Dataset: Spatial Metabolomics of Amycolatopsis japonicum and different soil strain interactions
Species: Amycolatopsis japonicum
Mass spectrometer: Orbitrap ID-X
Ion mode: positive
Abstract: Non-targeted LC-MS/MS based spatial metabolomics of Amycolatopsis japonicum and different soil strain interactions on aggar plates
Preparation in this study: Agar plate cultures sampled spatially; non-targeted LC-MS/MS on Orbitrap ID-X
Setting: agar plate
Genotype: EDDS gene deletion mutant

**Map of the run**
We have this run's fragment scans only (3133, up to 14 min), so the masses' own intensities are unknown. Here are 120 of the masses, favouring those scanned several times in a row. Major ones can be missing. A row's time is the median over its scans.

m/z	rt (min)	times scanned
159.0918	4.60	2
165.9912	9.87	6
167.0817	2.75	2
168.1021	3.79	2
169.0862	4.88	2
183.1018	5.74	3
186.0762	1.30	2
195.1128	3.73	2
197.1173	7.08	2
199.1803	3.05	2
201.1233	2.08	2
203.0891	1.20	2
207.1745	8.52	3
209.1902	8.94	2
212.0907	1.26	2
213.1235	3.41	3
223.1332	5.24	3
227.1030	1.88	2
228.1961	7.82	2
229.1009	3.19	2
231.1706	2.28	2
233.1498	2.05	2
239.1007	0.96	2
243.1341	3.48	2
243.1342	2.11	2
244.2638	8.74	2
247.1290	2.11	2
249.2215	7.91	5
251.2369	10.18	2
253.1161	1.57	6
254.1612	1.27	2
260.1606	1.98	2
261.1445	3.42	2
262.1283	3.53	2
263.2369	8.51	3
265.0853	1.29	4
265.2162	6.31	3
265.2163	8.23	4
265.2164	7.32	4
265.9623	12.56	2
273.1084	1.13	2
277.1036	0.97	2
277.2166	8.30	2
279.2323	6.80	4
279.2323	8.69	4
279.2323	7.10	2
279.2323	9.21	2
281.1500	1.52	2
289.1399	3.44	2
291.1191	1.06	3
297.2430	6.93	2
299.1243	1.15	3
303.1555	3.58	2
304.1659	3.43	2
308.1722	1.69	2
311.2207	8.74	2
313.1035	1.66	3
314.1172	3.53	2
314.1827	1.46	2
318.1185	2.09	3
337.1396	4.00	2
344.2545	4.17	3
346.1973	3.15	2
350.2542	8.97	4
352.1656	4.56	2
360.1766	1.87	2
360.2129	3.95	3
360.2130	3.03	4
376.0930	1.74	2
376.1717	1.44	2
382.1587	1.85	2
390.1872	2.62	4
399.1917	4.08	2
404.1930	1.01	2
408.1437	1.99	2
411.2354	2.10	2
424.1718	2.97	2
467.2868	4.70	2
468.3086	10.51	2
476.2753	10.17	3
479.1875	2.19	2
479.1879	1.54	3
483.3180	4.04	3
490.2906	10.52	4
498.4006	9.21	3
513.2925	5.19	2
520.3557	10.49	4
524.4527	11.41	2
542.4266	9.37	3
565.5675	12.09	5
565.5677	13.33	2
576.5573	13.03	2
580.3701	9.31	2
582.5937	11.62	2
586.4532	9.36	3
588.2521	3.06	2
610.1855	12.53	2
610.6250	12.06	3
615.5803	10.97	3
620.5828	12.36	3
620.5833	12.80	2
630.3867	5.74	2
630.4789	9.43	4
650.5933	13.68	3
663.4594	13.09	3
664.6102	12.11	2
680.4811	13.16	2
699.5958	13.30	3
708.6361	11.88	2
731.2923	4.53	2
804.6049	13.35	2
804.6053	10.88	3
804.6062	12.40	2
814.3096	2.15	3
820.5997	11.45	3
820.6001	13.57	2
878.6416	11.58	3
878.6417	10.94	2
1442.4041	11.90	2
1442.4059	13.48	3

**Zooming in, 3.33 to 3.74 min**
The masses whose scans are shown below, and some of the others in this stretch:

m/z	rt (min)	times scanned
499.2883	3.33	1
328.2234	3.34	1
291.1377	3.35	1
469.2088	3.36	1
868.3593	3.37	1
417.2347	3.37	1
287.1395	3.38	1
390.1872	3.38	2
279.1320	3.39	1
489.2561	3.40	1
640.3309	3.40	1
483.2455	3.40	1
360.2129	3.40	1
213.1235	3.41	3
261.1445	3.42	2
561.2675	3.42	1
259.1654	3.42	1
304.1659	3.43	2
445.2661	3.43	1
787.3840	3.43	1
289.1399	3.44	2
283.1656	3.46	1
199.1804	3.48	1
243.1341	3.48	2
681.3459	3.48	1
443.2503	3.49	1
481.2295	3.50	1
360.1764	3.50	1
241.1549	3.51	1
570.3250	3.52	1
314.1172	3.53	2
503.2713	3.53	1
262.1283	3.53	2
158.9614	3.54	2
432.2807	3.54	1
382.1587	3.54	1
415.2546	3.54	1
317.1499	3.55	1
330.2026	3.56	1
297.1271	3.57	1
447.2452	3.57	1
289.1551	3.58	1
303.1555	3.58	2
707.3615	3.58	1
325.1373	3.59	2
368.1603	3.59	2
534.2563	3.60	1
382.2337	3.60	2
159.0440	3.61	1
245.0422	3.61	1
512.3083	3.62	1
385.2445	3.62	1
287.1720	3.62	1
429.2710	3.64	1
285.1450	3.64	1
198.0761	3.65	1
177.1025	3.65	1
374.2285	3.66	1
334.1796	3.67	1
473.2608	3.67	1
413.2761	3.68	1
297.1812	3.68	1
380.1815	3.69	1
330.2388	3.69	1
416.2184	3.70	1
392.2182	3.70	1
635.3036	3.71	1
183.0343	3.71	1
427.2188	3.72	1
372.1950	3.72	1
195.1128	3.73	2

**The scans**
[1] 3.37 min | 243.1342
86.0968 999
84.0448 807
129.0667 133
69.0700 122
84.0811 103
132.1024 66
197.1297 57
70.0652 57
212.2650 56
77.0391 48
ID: Composition C11H19N2O4+; not identified further. Class: Carboxylic acids and derivatives.
Peaks:
  m/z 132.1024 C6H14NO2+
  m/z 86.0968 C5H12N+
  m/z 84.0811 C5H10N+
  m/z 84.0448 C4H6NO+
  m/z 77.0391 C6H5+
  m/z 70.0652 C4H8N+
  m/z 69.0700 C5H9+

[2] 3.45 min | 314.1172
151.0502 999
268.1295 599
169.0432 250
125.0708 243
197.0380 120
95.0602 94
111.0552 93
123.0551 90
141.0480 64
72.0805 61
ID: Tentative composition C13H20N3O4S+.
Peaks:
  m/z 268.1295 C12H18N3O4+ loss of CH2S
  m/z 197.0380 C8H9N2O2S+
  m/z 169.0432 C7H9N2OS+
  m/z 151.0502 C7H7N2O2+
  m/z 141.0480 C6H9N2S+
  m/z 125.0708 C6H9N2O+
  m/z 123.0551 C6H7N2O+
  m/z 111.0552 C5H7N2O+
  m/z 95.0602 C5H7N2+
  m/z 72.0805 C4H10N+

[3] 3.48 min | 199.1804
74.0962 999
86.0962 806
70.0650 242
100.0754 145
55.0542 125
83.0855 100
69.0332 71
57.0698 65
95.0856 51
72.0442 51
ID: Tentative composition C11H23N2O+. Possibly formed in the source.
Peaks:
  m/z 100.0754 C5H10NO+ loss of C6H13N
  m/z 95.0856 C7H11+
  m/z 86.0962 C5H12N+
  m/z 83.0855 C6H11+
  m/z 74.0962 C4H12N+
  m/z 72.0442 C3H6NO+
  m/z 70.0650 C4H8N+
  m/z 69.0332 C4H5O+
  m/z 57.0698 C4H9+
  m/z 55.0542 C4H7+

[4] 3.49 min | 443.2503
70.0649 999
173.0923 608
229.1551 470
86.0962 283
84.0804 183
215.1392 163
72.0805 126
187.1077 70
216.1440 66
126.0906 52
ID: C20H35N4O7+; most likely C20H34N4O7 as [M+H]+. No structure assigned.
Peaks:
  m/z 229.1551 C11H21N2O3+
  m/z 215.1392 C10H19N2O3+
  m/z 187.1077 C8H15N2O3+
  m/z 173.0923 C7H13N2O3+
  m/z 126.0906 C7H12NO+
  m/z 86.0962 C5H12N+
  m/z 84.0804 C5H10N+
  m/z 72.0805 C4H10N+
  m/z 70.0649 C4H8N+

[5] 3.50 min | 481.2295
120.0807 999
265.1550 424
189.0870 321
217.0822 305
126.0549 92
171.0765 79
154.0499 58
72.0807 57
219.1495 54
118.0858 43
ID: C22H33N4O8+; most likely C22H32N4O8 as [M+H]+. No structure assigned. Class: Polypeptides.
Peaks:
  m/z 265.1550 C14H21N2O3+
  m/z 219.1495 C13H19N2O+
  m/z 217.0822 C8H13N2O5+
  m/z 189.0870 C7H13N2O4+
  m/z 171.0765 C7H11N2O3+
  m/z 154.0499 C7H8NO3+
  m/z 126.0549 C6H8NO2+
  m/z 120.0807 C8H10N+
  m/z 118.0858 C5H12NO2+
  m/z 72.0807 C4H10N+

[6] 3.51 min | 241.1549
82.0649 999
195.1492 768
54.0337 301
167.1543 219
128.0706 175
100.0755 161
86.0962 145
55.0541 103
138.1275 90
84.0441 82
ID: C12H21N2O3+; most likely C12H20N2O3 as [M+H]+. No structure assigned. Class: Carboxylic acids and derivatives.
Peaks:
  m/z 195.1492 C11H19N2O+ loss of CH2O2
  m/z 167.1543 C10H19N2+ loss of C2H2O3
  m/z 138.1275 C9H16N+
  m/z 128.0706 C6H10NO2+
  m/z 100.0755 C5H10NO+
  m/z 86.0962 C5H12N+
  m/z 84.0441 C4H6NO+
  m/z 82.0649 C5H8N+
  m/z 55.0541 C4H7+
  m/z 54.0337 C3H4N+
Ranked candidates for C12H20N2O3 [M+H]+:
  CCC(C)C(NC(=O)C1=NCCCC1)C(=O)O (in silico), p=0.11
  CC(C)CC(NC(=O)C1=NCCCC1)C(=O)O (in silico), p=0.03
  not listed, p=0.86

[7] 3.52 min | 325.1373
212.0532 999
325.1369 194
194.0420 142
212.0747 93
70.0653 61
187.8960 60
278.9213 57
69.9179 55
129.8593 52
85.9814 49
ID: C13H22N2NaO6+; most likely C13H22N2O6 as [M+Na]+. No structure assigned. Class: Carboxylic acids and derivatives. This ion alone may not settle the call.
Peaks:
  m/z 325.1369 C13H22N2NaO6+ precursor
  m/z 212.0532 C7H11NNaO5+
  m/z 194.0420 C7H9NNaO4+
  m/z 70.0653 C4H8N+

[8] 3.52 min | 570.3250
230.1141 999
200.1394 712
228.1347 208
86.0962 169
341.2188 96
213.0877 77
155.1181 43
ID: C25H44N7O8+; most likely C25H43N7O8 as [M+H]+. No structure assigned. Class: Polypeptides.
Peaks:
  m/z 341.2188 C16H29N4O4+
  m/z 228.1347 C10H18N3O3+
  m/z 200.1394 C9H18N3O2+
  m/z 155.1181 C8H15N2O+
  m/z 86.0962 C5H12N+

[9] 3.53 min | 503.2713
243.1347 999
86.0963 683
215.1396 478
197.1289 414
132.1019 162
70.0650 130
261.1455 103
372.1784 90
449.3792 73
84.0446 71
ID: Composition C22H39N4O9+; not identified further. Class: Polypeptides.
Peaks:
  m/z 215.1396 C10H19N2O3+
  m/z 197.1289 C10H17N2O2+
  m/z 132.1019 C6H14NO2+
  m/z 86.0963 C5H12N+
  m/z 84.0446 C4H6NO+
  m/z 70.0650 C4H8N+

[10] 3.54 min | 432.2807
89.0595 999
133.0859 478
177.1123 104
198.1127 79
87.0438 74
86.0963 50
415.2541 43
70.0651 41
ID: [M+NH4]+ of C18H38O10, probably Nonaethylene glycol, OCCOCCOCCOCCOCCOCCOCCOCCOCCO. Class: Organooxygen compounds.
Peaks:
  m/z 415.2541 C18H39O10+ loss of NH3
  m/z 198.1127 C10H16NO3+
  m/z 177.1123 C8H17O4+ from *CCOCCOCCOCCO
  m/z 133.0859 C6H13O3+ from *CCOCCOCCO
  m/z 89.0595 C4H9O2+ from *CCOCCO
  m/z 87.0438 C4H7O2+
Ranked candidates for C18H38O10 [M+NH4]+:
  Nonaethylene glycol, OCCOCCOCCOCCOCCOCCOCCOCCOCCO, p=0.86
  not listed, p=0.14

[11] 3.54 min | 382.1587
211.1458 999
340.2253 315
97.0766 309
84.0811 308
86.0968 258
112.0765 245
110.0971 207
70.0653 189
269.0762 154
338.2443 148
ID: C15H25N3NaO7+; most likely C15H25N3O7 as [M+Na]+. No structure assigned. Class: Carboxylic acids and derivatives. This ion alone may not settle the call.
Peaks:
  m/z 269.0762 C11H13N2O6+
  m/z 112.0765 C6H10NO+
  m/z 110.0971 C7H12N+
  m/z 97.0766 C5H9N2+
  m/z 86.0968 C5H12N+
  m/z 84.0811 C5H10N+
  m/z 70.0653 C4H8N+

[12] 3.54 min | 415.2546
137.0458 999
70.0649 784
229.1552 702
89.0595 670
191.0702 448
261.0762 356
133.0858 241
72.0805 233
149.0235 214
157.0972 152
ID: Comes out with scan 10, and the two masses fit one molecule, C18H38O10, as [M+NH4]+ there and [M+H]+ here. Without that clue: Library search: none. No formula scored well. Low-mass fragments fit 157.0972 C7H13N2O2+, 137.0458 C5H5N4O+, 133.0858 C6H13O3+, 89.0595 C4H9O2+, 72.0805 C4H10N+, 70.0649 C4H8N+.

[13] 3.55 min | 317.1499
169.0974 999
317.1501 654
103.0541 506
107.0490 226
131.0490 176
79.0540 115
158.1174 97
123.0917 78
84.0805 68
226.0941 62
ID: Composition C17H21N2O4+; not identified further.
Peaks:
  m/z 317.1501 C17H21N2O4+ precursor
  m/z 169.0974 C8H13N2O2+
  m/z 158.1174 C8H16NO2+
  m/z 131.0490 C9H7O+
  m/z 123.0917 C7H11N2+
  m/z 107.0490 C7H7O+
  m/z 103.0541 C8H7+
  m/z 84.0805 C5H10N+
  m/z 79.0540 C6H7+

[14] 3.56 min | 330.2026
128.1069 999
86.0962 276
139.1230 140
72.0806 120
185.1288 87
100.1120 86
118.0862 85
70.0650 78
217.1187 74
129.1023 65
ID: C15H28N3O5+; most likely C15H27N3O5 as [M+H]+. No structure assigned.
Peaks:
  m/z 217.1187 C9H17N2O4+
  m/z 185.1288 C9H17N2O2+
  m/z 139.1230 C8H15N2+
  m/z 129.1023 C6H13N2O+
  m/z 128.1069 C7H14NO+
  m/z 118.0862 C5H12NO2+
  m/z 100.1120 C6H14N+
  m/z 86.0962 C5H12N+
  m/z 72.0806 C4H10N+
  m/z 70.0650 C4H8N+

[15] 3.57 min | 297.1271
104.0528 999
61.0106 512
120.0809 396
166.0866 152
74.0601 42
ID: [M+H]+ of C14H20N2O3S. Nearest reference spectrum H-Met-Phe-OH, CSCCC(N)C(=O)NC(Cc1ccccc1)C(=O)O; the fit is partial, so an isomer is as likely. Belongs to Organic acids and derivatives > Carboxylic acids and derivatives.
Peaks:
  m/z 166.0866 C9H12NO2+
  m/z 120.0809 C8H10N+
  m/z 104.0528 C4H10NS+
  m/z 74.0601 C3H8NO+
  m/z 61.0106 C2H5S+

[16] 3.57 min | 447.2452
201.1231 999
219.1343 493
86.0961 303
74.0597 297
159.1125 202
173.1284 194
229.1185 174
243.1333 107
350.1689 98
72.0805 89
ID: C19H35N4O8+; most likely C19H34N4O8 as [M+H]+. No structure assigned. Class: Polypeptides.
Peaks:
  m/z 243.1333 C11H19N2O4+
  m/z 229.1185 C10H17N2O4+
  m/z 219.1343 C9H19N2O4+
  m/z 201.1231 C9H17N2O3+
  m/z 173.1284 C8H17N2O2+
  m/z 159.1125 C7H15N2O2+
  m/z 86.0961 C5H12N+
  m/z 74.0597 C3H8NO+
  m/z 72.0805 C4H10N+

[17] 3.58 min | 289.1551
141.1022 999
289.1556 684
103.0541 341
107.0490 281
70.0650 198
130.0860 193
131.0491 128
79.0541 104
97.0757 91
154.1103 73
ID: Composition C16H21N2O3+; not identified further.
Peaks:
  m/z 289.1556 C16H21N2O3+ precursor
  m/z 141.1022 C7H13N2O+
  m/z 131.0491 C9H7O+
  m/z 130.0860 C6H12NO2+
  m/z 107.0490 C7H7O+
  m/z 103.0541 C8H7+
  m/z 97.0757 C5H9N2+
  m/z 79.0541 C6H7+
  m/z 70.0650 C4H8N+
Ranked candidates for C16H20N2O3 [M+H]+:
  Cc1c[n+](C(Cc2ccccc2)C(=O)[O-])c(C)n1CCO (in silico), p=0.11
  Cc1c(C)[n+](CCO)cn1C(Cc1ccccc1)C(=O)[O-] (in silico), p=0.07
  not listed, p=0.82

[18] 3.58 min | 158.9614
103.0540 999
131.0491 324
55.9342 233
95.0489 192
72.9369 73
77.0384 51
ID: Reads as salt cluster ion. This scan alone may not settle the call.

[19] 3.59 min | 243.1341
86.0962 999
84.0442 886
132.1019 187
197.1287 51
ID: Composition C11H19N2O4+; not identified further. Class: Carboxylic acids and derivatives.
Peaks:
  m/z 197.1287 C10H17N2O2+ loss of CH2O2
  m/z 132.1019 C6H14NO2+
  m/z 86.0962 C5H12N+
  m/z 84.0442 C4H6NO+

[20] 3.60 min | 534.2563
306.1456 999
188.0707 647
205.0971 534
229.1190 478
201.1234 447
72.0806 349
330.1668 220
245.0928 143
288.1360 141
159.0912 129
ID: C25H36N5O8+; most likely C25H35N5O8 as [M+H]+. No structure assigned.
Peaks:
  m/z 229.1190 C10H17N2O4+
  m/z 205.0971 C11H13N2O2+
  m/z 201.1234 C9H17N2O3+
  m/z 188.0707 C11H10NO2+
  m/z 159.0912 C10H11N2+
  m/z 72.0806 C4H10N+
Ranked candidates for C25H35N5O8 [M+H]+:
  CC(C)C(N)C(=O)NC(CCC(=O)O)C(=O)NC(C(=O)NC(Cc1c[nH]c2ccccc12)C(=O)O)C(C)O (in silico), p=0.15
  not listed, p=0.85

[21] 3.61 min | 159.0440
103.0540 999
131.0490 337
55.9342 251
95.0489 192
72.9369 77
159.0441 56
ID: C10H7O2+; most likely C10H6O2 as [M+H]+. No structure assigned.
Peaks:
  m/z 159.0441 C10H7O2+ precursor
  m/z 131.0490 C9H7O+ loss of CO
  m/z 103.0540 C8H7+ loss of C2O2
Ranked candidates for C10H6O2 [M+H]+:
  1,2-Naphthoquinone, O=C1C=Cc2ccccc2C1=O, p=0.21
  1,4-Naphthoquinone, O=C1C=CC(=O)c2ccccc21, p=0.18
  azulene-1,8-dione, O=C1C=Cc2ccccc(=O)c21, p=0.08
  azulene-1,7-dione, O=C1C=Cc2cccc(=O)cc21, p=0.06
  azulene-1,5-dione, O=C1C=Cc2cc(=O)cccc21, p=0.05
  not listed, p=0.42

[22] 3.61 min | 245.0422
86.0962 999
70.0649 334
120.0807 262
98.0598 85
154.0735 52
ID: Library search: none. Tentative formulas, best first: C9H13N2O2S2+, score 0.16. Low-mass fragments fit 98.0598 C5H8NO+, 70.0649 C4H8N+.

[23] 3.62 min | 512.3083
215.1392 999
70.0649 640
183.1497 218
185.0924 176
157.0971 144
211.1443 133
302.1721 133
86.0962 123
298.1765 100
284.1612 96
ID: C24H42N5O7+; most likely C24H41N5O7 as [M+H]+. No structure assigned. Class: Polypeptides.
Peaks:
  m/z 298.1765 C14H24N3O4+
  m/z 215.1392 C10H19N2O3+
  m/z 211.1443 C11H19N2O2+
  m/z 185.0924 C8H13N2O3+
  m/z 183.1497 C10H19N2O+
  m/z 157.0971 C7H13N2O2+
  m/z 86.0962 C5H12N+
  m/z 70.0649 C4H8N+

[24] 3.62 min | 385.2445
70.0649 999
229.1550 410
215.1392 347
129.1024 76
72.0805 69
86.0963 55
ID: C18H33N4O5+; most likely C18H32N4O5 as [M+H]+. No structure assigned. Class: Polypeptides.
Peaks:
  m/z 229.1550 C11H21N2O3+
  m/z 215.1392 C10H19N2O3+
  m/z 129.1024 C6H13N2O+
  m/z 86.0963 C5H12N+
  m/z 72.0805 C4H10N+
  m/z 70.0649 C4H8N+
Ranked candidates for C18H32N4O5 [M+H]+:
  CC(C)CC(NC(=O)C1CCCN1C(=O)CNC(=O)C(N)C(C)C)C(=O)O (in silico), p=0.04
  CCC(C)C(NC(=O)C1CCCN1C(=O)CNC(=O)C(N)C(C)C)C(=O)O (in silico), p=0.04
  CCC(C)C(NC(=O)C1CCCN1C(=O)C(NC(=O)CN)C(C)C)C(=O)O (in silico), p=0.03
  not listed, p=0.89

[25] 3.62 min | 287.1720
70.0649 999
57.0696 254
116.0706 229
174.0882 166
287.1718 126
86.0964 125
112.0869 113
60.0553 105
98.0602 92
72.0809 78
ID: C12H23N4O4+; most likely C12H22N4O4 as [M+H]+. No structure assigned. Class: Carboxylic acids and derivatives.
Peaks:
  m/z 287.1718 C12H23N4O4+ precursor
  m/z 116.0706 C5H10NO2+
  m/z 112.0869 C5H10N3+
  m/z 98.0602 C5H8NO+
  m/z 86.0964 C5H12N+
  m/z 72.0809 C4H10N+
  m/z 70.0649 C4H8N+
  m/z 57.0696 C4H9+

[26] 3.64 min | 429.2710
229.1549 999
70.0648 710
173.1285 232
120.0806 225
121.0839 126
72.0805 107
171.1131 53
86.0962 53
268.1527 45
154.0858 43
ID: C20H37N4O6+; most likely C20H36N4O6 as [M+H]+. No structure assigned.
Peaks:
  m/z 229.1549 C11H21N2O3+
  m/z 173.1285 C8H17N2O2+
  m/z 171.1131 C8H15N2O2+
  m/z 154.0858 C8H12NO2+
  m/z 120.0806 C8H10N+
  m/z 86.0962 C5H12N+
  m/z 72.0805 C4H10N+
  m/z 70.0648 C4H8N+

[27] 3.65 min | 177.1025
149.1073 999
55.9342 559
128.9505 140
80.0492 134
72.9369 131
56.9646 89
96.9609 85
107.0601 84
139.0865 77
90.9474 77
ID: Tentative composition C10H13N2O+.
Peaks:
  m/z 149.1073 C9H13N2+ loss of CO
  m/z 139.0865 C7H11N2O+ loss of C3H2
  m/z 107.0601 C6H7N2+ loss of C4H6O
  m/z 80.0492 C5H6N+ loss of C5H7NO

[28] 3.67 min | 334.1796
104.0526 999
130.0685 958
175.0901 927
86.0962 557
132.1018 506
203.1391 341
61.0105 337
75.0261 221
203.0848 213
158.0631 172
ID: C14H28N3O4S+; most likely C14H27N3O4S as [M+H]+. No structure assigned. Class: Carboxylic acids and derivatives.
Peaks:
  m/z 203.1391 C9H19N2O3+
  m/z 203.0848 C8H15N2O2S+
  m/z 175.0901 C7H15N2OS+
  m/z 158.0631 C7H12NOS+
  m/z 132.1018 C6H14NO2+
  m/z 130.0685 C6H12NS+
  m/z 104.0526 C4H10NS+
  m/z 86.0962 C5H12N+
  m/z 75.0261 C3H7S+
  m/z 61.0105 C2H5S+
Ranked candidates for C14H27N3O4S [M+H]+:
  Met-Ala-Leu, CSCCC(N)C(=O)NC(C)C(=O)NC(CC(C)C)C(=O)O, p=0.20
  Met-Ala-Ile, CCC(C)C(NC(=O)C(C)NC(=O)C(N)CCSC)C(=O)O, p=0.03
  not listed, p=0.77

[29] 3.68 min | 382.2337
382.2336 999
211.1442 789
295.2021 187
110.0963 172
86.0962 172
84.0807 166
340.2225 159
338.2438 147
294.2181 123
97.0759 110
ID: Tentative composition C19H32N3O5+.
Peaks:
  m/z 382.2336 C19H32N3O5+ precursor
  m/z 340.2225 C17H30N3O4+ loss of C2H2O
  m/z 338.2438 C18H32N3O3+ loss of CO2
  m/z 295.2021 C16H27N2O3+ loss of C3H5NO2
  m/z 294.2181 C16H28N3O2+ loss of C3H4O3
  m/z 211.1442 C11H19N2O2+
  m/z 110.0963 C7H12N+
  m/z 97.0759 C5H9N2+
  m/z 86.0962 C5H12N+
  m/z 84.0807 C5H10N+

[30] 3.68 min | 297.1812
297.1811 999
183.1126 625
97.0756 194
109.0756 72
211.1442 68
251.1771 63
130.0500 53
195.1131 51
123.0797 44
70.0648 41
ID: Composition C15H25N2O4+; not identified further. Class: Carboxylic acids and derivatives.
Peaks:
  m/z 297.1811 C15H25N2O4+ precursor
  m/z 211.1442 C11H19N2O2+ loss of C4H6O2
  m/z 195.1131 C10H15N2O2+
  m/z 183.1126 C9H15N2O2+
  m/z 130.0500 C5H8NO3+
  m/z 123.0797 C8H11O+
  m/z 109.0756 C6H9N2+
  m/z 97.0756 C5H9N2+
  m/z 70.0648 C4H8N+

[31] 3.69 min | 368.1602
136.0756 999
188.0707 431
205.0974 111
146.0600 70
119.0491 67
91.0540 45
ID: Likely YW dipeptide, NC(Cc1ccc(O)cc1)C(=O)NC(Cc1c[nH]c2ccccc12)C(=O)O or a close isomer (C20H21N3O4, [M+H]+). Class: Carboxylic acids and derivatives.
Peaks:
  m/z 205.0974 C11H13N2O2+
  m/z 188.0707 C11H10NO2+
  m/z 146.0600 C9H8NO+
  m/z 136.0756 C8H10NO+
  m/z 119.0491 C8H7O+
  m/z 91.0540 C7H7+

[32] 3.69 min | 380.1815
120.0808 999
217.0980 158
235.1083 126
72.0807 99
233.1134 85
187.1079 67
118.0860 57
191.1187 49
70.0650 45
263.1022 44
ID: Likely Phe-Asp-Val, CC(C)C(NC(=O)C(CC(=O)O)NC(=O)C(N)Cc1ccccc1)C(=O)O or a close isomer (C18H25N3O6, [M+H]+). Class: Carboxylic acids and derivatives.
Peaks:
  m/z 263.1022 C13H15N2O4+
  m/z 235.1083 C12H15N2O3+
  m/z 233.1134 C9H17N2O5+
  m/z 191.1187 C11H15N2O+
  m/z 187.1079 C8H15N2O3+
  m/z 120.0808 C8H10N+
  m/z 118.0860 C5H12NO2+
  m/z 72.0807 C4H10N+
  m/z 70.0650 C4H8N+

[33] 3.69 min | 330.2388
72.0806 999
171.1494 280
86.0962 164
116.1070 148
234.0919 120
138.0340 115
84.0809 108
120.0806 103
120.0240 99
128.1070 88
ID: C16H32N3O4+; most likely C16H31N3O4 as [M+H]+. No structure assigned. This scan alone may not settle the call.
Peaks:
  m/z 171.1494 C9H19N2O+
  m/z 128.1070 C7H14NO+
  m/z 120.0806 C8H10N+
  m/z 116.1070 C6H14NO+
  m/z 86.0962 C5H12N+
  m/z 84.0809 C5H10N+
  m/z 72.0806 C4H10N+
Ranked candidates for C16H31N3O4 [M+H]+:
  Val-Val-Ile, CCC(C)C(NC(=O)C(NC(=O)C(N)C(C)C)C(C)C)C(=O)O, p=0.29
  Val-Val-Leu, CC(C)CC(NC(=O)C(NC(=O)C(N)C(C)C)C(C)C)C(=O)O, p=0.10
  Ile-Val-Val, CCC(C)C(N)C(=O)NC(C(=O)NC(C(=O)O)C(C)C)C(C)C, p=0.03
  not listed, p=0.58

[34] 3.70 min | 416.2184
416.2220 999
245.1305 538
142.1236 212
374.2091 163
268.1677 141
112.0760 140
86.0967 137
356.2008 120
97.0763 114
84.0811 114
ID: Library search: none. No formula scored well. Low-mass fragments fit 112.0760 C6H10NO+, 97.0763 C5H9N2+, 86.0967 C5H12N+, 84.0811 C5H10N+.

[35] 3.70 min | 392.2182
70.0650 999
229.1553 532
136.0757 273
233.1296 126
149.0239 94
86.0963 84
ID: Tentatively Tyr-Pro-Ile, CCC(C)C(NC(=O)C1CCCN1C(=O)C(N)Cc1ccc(O)cc1)C(=O)O or a related isomer (C20H29N3O5, [M+H]+).
Peaks:
  m/z 229.1553 C11H21N2O3+
  m/z 149.0239 C8H5O3+
  m/z 136.0757 C8H10NO+
  m/z 86.0963 C5H12N+
  m/z 70.0650 C4H8N+
Ranked candidates for C20H29N3O5 [M+H]+:
  Tyr-Pro-Ile, CCC(C)C(NC(=O)C1CCCN1C(=O)C(N)Cc1ccc(O)cc1)C(=O)O, p=0.18
  Tyr-Pro-Leu, CC(C)CC(NC(=O)C1CCCN1C(=O)C(N)Cc1ccc(O)cc1)C(=O)O, p=0.18
  not listed, p=0.64

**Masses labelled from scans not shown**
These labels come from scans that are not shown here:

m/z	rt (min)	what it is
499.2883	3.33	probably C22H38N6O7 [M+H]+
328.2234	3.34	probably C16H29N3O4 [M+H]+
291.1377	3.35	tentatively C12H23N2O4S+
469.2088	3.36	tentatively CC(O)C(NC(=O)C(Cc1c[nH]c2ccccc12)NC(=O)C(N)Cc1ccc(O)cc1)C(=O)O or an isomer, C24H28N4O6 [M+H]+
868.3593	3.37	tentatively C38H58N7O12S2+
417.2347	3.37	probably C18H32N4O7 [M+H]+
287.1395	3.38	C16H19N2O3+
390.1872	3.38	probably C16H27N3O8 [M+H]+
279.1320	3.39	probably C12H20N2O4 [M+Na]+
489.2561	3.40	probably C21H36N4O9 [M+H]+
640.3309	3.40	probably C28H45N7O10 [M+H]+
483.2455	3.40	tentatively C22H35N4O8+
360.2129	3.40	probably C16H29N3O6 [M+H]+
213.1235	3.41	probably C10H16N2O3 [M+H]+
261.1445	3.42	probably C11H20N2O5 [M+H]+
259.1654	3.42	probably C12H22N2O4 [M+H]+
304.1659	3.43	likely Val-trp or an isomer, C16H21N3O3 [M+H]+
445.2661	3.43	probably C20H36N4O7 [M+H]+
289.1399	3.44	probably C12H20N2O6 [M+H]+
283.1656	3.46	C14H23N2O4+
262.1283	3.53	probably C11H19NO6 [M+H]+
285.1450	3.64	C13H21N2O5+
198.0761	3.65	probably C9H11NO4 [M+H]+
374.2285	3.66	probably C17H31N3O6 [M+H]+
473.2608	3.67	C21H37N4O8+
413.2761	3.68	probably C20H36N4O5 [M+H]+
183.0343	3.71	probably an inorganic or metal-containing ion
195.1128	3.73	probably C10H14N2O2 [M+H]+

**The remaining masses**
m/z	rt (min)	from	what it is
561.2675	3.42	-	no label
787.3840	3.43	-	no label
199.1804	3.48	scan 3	tentatively C11H23N2O+
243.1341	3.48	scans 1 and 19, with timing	probably [M+H-H2O]+ of the molecule that gives 261.1445 (C11H20N2O5)
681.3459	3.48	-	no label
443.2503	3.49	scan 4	probably C20H34N4O7 [M+H]+
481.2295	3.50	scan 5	probably C22H32N4O8 [M+H]+
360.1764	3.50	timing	probably [M+H]+ of the molecule that gives 382.1587 (C15H25N3O7)
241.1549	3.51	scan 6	probably C12H20N2O3 [M+H]+
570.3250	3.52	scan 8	probably C25H43N7O8 [M+H]+
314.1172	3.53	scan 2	tentatively C13H20N3O4S+
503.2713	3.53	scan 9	C22H39N4O9+
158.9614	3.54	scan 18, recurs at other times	probably a salt cluster ion (perhaps background, or a peak's tail)
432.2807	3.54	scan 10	likely Nonaethylene glycol, C18H38O10 [M+NH4]+, usually a lab contaminant
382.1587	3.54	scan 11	probably C15H25N3O7 [M+Na]+
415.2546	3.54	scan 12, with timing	probably [M+H]+ of the molecule that gives 432.2807 (likely Nonaethylene glycol), usually a lab contaminant
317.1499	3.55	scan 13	C17H21N2O4+
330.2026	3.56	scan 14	probably C15H27N3O5 [M+H]+
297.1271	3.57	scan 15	tentatively H-Met-Phe-OH or an isomer, C14H20N2O3S [M+H]+
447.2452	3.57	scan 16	probably C19H34N4O8 [M+H]+
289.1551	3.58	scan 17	C16H21N2O3+
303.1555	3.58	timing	probably [M+H]+ of the molecule that gives 325.1373 (C13H22N2O6)
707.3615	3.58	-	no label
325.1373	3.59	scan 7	probably C13H22N2O6 [M+Na]+
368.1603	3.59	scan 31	likely YW dipeptide or an isomer, C20H21N3O4 [M+H]+
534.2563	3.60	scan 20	probably C25H35N5O8 [M+H]+
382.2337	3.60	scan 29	tentatively C19H32N3O5+
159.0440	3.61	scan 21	probably C10H6O2 [M+H]+
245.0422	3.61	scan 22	no label
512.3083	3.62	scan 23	probably C24H41N5O7 [M+H]+
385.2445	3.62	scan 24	probably C18H32N4O5 [M+H]+
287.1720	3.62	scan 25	probably C12H22N4O4 [M+H]+
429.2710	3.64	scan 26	probably C20H36N4O6 [M+H]+
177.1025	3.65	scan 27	tentatively C10H13N2O+
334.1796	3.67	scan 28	probably C14H27N3O4S [M+H]+
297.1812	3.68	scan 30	C15H25N2O4+
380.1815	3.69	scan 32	likely Phe-Asp-Val or an isomer, C18H25N3O6 [M+H]+
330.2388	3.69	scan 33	probably C16H31N3O4 [M+H]+
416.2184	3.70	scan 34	no label
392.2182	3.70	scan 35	tentatively Tyr-Pro-Ile or an isomer, C20H29N3O5 [M+H]+
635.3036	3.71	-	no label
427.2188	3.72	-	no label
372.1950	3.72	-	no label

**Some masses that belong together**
- At 3.42 min, 2 masses probably come from one molecule, C11H20N2O5: 261.1445 [M+H]+ and 243.1341 [M+H-H2O]+.
- At 3.54 min, 2 masses probably come from one molecule, likely Nonaethylene glycol (C18H38O10), usually a lab contaminant: 432.2807 [M+NH4]+ and 415.2546 [M+H]+.
- At 3.54 min, 2 masses probably come from one molecule, C15H25N3O7: 382.1587 [M+Na]+ and 360.1764 [M+H]+.
- At 3.59 min, 2 masses probably come from one molecule, C13H22N2O6: 325.1373 [M+Na]+ and 303.1555 [M+H]+.